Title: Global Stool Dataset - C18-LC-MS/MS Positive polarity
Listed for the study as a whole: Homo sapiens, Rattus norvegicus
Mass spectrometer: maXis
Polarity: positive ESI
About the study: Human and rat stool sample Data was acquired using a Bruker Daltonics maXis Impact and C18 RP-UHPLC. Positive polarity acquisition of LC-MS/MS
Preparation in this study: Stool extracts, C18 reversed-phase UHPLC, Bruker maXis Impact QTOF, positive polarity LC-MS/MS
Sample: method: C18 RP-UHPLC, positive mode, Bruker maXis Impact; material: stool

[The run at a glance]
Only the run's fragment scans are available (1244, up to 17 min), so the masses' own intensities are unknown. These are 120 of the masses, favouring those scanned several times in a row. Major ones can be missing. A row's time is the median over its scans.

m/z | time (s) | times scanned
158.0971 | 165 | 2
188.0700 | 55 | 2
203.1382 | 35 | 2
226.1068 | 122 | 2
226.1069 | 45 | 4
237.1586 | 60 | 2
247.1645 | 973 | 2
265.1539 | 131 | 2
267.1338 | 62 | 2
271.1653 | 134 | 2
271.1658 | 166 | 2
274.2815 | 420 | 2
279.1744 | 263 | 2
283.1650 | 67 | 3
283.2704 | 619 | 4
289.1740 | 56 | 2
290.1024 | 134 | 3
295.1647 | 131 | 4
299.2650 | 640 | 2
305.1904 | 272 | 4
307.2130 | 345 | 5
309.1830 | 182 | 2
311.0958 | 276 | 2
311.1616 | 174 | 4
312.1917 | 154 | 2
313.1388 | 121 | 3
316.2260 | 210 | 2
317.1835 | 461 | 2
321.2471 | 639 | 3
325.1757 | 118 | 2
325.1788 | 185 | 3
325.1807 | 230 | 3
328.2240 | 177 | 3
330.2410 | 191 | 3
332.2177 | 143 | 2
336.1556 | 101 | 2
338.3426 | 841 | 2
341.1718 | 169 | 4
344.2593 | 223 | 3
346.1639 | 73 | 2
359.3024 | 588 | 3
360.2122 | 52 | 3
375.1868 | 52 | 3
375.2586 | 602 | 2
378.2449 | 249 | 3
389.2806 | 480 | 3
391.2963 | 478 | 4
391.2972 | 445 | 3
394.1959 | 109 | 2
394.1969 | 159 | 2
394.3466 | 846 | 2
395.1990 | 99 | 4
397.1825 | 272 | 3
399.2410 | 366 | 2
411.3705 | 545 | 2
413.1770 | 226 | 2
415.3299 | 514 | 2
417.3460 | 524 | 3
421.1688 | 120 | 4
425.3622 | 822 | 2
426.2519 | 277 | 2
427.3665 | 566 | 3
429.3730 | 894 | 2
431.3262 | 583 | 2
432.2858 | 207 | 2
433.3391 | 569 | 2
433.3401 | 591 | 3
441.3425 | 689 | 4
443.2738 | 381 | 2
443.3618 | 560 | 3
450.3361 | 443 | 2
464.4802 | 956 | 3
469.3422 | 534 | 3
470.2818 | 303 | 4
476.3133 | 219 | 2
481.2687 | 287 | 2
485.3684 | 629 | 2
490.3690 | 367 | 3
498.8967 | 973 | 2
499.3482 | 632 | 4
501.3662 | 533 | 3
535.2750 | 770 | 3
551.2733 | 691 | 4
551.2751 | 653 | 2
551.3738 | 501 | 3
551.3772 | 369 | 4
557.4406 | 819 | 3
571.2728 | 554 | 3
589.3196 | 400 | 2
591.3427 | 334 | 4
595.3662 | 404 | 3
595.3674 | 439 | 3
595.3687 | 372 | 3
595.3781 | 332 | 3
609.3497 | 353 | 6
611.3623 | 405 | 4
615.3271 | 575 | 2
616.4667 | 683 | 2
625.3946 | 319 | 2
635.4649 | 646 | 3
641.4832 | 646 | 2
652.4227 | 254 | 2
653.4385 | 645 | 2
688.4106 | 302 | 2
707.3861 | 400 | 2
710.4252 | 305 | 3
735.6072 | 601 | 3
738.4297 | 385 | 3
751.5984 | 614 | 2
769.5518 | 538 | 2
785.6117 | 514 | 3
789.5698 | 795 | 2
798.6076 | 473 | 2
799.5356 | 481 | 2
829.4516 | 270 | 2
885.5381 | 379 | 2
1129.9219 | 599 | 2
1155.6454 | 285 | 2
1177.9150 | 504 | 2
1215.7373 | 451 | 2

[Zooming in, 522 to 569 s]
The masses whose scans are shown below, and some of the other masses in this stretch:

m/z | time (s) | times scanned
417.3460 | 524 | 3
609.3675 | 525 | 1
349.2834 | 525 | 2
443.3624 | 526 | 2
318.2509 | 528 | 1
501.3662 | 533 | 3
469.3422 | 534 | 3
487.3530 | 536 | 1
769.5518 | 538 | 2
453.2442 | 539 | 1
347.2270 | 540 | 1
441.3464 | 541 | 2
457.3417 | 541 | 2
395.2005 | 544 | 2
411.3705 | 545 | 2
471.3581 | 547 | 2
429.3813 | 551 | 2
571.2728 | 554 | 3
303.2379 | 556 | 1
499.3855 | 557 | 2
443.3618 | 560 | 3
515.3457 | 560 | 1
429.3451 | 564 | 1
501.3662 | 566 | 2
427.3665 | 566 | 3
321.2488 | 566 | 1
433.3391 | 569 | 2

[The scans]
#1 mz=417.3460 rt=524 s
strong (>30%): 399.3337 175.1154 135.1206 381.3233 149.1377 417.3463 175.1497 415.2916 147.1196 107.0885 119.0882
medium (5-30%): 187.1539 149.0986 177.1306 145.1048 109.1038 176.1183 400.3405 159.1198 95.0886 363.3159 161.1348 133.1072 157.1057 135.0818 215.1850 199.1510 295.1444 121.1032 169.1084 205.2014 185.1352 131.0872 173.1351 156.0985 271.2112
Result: Best ion formula, uncertain: C26H45N2O2+. Some main peaks are unassigned, so the spectrum may be mixed.

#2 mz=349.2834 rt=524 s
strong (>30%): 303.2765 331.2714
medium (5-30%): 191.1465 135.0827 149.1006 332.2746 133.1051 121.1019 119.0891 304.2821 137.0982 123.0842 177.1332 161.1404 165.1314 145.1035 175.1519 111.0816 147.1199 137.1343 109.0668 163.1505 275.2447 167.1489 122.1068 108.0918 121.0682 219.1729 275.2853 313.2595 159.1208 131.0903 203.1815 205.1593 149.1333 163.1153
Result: Best ion formula, uncertain: C21H37N2O2+. Some main peaks are unassigned, so the spectrum may be mixed.

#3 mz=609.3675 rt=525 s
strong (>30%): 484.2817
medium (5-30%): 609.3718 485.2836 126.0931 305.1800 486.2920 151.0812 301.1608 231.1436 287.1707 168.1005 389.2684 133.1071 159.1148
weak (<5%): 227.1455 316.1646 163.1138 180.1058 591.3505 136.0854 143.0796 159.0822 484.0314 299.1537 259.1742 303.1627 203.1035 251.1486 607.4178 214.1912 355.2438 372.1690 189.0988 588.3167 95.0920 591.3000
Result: No formula scored well. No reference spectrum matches.

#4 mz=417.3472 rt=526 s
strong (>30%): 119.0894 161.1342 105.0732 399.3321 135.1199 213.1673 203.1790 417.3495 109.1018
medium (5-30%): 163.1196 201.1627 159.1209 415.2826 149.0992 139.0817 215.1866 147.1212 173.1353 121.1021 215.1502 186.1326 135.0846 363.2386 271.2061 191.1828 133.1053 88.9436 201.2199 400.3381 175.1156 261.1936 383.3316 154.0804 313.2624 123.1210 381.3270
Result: Best ion formula, uncertain: C26H45N2O2+. A better scan would help confirm this. Some main peaks are unassigned, so the spectrum may be mixed.

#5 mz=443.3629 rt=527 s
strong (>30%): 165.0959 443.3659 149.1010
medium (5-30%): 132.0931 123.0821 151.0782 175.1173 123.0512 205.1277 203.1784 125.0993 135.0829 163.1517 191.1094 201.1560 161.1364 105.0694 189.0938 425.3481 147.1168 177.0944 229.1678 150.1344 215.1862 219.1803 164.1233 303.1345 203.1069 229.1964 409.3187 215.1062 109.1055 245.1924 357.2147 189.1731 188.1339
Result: Fragments with one fitting formula: 147.1168 C11H15+, 105.0694 C8H9+. No formula scored well. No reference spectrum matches.

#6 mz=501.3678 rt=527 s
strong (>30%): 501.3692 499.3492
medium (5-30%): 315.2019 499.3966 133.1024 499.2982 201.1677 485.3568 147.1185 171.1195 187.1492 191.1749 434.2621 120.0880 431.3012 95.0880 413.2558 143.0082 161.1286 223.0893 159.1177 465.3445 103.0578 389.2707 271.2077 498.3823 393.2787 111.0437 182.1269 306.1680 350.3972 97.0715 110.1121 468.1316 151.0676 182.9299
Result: Best ion formula, uncertain: C30H49N2O4+.

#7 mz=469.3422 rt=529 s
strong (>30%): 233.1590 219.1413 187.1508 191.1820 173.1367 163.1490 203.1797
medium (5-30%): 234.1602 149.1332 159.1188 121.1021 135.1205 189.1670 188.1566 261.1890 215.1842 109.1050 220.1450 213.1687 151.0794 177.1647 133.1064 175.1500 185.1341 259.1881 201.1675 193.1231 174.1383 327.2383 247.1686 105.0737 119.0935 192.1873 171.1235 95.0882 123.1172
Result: Fragments with one fitting formula: 163.1490 C12H19+, 149.1332 C11H17+, 123.1172 C9H15+, 121.1021 C9H13+. No formula scored well. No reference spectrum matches.

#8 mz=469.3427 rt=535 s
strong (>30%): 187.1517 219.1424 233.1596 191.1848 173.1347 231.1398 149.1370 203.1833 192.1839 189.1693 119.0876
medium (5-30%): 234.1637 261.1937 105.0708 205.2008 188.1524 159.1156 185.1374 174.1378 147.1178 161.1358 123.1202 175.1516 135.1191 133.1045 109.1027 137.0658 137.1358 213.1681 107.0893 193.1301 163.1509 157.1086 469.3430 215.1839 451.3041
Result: Best ion formula, uncertain: C29H45N2O3+. Another ion of the same compound would help confirm this. Some main peaks are unassigned, so the spectrum may be mixed.

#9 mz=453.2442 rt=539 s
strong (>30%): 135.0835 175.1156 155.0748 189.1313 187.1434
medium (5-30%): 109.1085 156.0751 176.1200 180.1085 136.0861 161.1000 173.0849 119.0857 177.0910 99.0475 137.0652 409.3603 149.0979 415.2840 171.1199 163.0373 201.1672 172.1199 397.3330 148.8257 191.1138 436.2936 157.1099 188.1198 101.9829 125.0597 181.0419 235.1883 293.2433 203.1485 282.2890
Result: Fragments with one fitting formula: 119.0857 C9H11+. No formula scored well. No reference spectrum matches.

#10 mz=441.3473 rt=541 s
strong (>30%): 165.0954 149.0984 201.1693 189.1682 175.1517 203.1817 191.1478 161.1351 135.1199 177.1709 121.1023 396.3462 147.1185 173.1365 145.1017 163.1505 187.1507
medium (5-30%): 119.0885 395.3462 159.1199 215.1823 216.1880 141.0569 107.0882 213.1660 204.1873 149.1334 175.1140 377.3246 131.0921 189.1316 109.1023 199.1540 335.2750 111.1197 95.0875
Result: Best ion formula, uncertain: C28H45N2O2+. Some main peaks are unassigned, so the spectrum may be mixed.

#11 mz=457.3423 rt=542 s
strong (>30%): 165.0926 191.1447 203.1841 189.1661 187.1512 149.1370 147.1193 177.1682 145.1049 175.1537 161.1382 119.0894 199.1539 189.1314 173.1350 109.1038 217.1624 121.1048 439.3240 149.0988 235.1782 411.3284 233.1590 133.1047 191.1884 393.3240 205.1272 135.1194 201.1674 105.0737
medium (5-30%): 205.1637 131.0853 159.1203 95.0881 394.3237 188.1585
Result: Neutral losses: CH2O2 + H2O to 393.3240. Fragments with one fitting formula: 161.1382 C6H17N4O+, 131.0853 C10H11+. No formula scored well. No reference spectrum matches.

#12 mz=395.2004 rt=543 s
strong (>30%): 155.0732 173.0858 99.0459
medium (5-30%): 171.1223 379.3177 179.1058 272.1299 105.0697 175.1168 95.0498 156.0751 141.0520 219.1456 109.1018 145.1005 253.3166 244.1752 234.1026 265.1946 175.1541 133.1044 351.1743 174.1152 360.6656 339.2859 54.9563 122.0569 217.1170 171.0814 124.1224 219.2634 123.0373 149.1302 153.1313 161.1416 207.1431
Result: Fragments with one fitting formula: 145.1005 C11H13+, 109.1018 C8H13+, 105.0697 C8H9+, 95.0498 C6H7O+. No formula scored well. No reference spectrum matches.

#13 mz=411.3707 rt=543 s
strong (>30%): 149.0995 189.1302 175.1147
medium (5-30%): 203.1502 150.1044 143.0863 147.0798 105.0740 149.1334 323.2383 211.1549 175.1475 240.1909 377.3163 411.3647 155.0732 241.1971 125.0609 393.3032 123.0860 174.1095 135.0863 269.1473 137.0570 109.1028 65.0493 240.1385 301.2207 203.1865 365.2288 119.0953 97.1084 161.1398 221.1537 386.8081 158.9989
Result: Fragments with one fitting formula: 161.1398 C6H17N4O+, 149.1334 C11H17+, 143.0863 C11H11+. No formula scored well. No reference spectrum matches.

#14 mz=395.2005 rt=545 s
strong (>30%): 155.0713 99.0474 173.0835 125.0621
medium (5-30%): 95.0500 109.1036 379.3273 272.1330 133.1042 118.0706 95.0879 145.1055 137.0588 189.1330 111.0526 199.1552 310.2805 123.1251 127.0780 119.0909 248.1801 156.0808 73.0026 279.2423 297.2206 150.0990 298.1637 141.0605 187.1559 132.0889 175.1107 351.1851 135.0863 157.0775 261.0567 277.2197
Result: Fragments with one fitting formula: 156.0808 C11H10N+, 95.0500 C6H7O+. No formula scored well. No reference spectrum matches.

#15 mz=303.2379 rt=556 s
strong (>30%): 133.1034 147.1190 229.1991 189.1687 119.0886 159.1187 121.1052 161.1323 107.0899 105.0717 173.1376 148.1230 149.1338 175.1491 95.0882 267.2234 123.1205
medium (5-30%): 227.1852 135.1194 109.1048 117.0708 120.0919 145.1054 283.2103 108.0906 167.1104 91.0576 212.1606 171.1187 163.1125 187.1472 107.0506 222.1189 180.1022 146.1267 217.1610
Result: No formula scored well. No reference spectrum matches.

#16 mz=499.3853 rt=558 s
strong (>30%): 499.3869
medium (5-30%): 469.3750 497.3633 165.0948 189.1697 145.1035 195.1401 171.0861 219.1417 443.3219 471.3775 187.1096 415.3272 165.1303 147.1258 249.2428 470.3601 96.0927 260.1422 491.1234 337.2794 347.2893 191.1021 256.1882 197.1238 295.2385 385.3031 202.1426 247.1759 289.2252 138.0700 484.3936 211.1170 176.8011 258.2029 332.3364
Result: Best ion formula, uncertain: C24H56N2O6P+. Another ion of the same compound would help confirm this.

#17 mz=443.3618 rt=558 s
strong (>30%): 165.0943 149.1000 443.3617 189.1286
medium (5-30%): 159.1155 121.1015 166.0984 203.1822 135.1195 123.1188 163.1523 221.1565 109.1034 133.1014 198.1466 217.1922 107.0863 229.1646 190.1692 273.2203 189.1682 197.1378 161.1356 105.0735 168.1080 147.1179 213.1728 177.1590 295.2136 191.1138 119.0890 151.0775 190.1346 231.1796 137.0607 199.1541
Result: Fragments with one fitting formula: 133.1014 C10H13+, 121.1015 C9H13+, 107.0863 C8H11+. No formula scored well. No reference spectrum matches.

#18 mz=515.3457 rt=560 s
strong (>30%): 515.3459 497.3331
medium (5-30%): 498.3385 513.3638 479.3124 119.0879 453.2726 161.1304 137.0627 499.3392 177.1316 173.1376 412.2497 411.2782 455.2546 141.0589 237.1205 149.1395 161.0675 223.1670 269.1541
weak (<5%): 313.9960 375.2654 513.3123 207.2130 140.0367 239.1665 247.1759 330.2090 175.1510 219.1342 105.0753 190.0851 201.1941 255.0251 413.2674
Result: Neutral losses: H2O to 497.3331. Fragments with one fitting formula: 149.1395 C5H17N4O+. No formula scored well. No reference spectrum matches.

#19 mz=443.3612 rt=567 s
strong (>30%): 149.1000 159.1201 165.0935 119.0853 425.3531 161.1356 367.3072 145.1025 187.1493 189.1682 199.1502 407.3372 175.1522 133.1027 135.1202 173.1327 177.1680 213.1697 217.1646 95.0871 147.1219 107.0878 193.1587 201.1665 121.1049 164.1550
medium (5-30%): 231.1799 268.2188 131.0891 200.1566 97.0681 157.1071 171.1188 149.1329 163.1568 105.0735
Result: Neutral losses: 2 H2O to 407.3372. Fragments with one fitting formula: 173.1327 C13H17+, 149.1329 C11H17+, 119.0853 C9H11+. No formula scored well. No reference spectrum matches.

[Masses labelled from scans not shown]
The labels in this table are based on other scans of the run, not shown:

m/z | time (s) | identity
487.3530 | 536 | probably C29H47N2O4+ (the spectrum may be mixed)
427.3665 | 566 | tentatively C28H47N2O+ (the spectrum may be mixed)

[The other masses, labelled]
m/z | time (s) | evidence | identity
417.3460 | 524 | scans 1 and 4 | tentatively C26H45N2O2+ (the spectrum may be mixed)
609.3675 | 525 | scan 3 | not assigned
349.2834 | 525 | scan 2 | tentatively C21H37N2O2+ (the spectrum may be mixed)
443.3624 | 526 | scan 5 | not assigned
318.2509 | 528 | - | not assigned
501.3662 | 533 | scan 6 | tentatively C30H49N2O4+
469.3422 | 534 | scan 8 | tentatively C29H45N2O3+ (the spectrum may be mixed)
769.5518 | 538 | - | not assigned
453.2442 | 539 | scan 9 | not assigned
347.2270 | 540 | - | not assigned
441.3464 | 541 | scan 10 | tentatively C28H45N2O2+ (the spectrum may be mixed)
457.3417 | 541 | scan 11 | not assigned
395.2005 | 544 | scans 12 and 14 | not assigned
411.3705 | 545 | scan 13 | not assigned
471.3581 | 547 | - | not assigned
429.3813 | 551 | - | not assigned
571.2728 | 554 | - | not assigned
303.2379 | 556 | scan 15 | not assigned
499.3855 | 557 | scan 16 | tentatively C24H56N2O6P+
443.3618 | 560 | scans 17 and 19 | not assigned
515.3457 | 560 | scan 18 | not assigned
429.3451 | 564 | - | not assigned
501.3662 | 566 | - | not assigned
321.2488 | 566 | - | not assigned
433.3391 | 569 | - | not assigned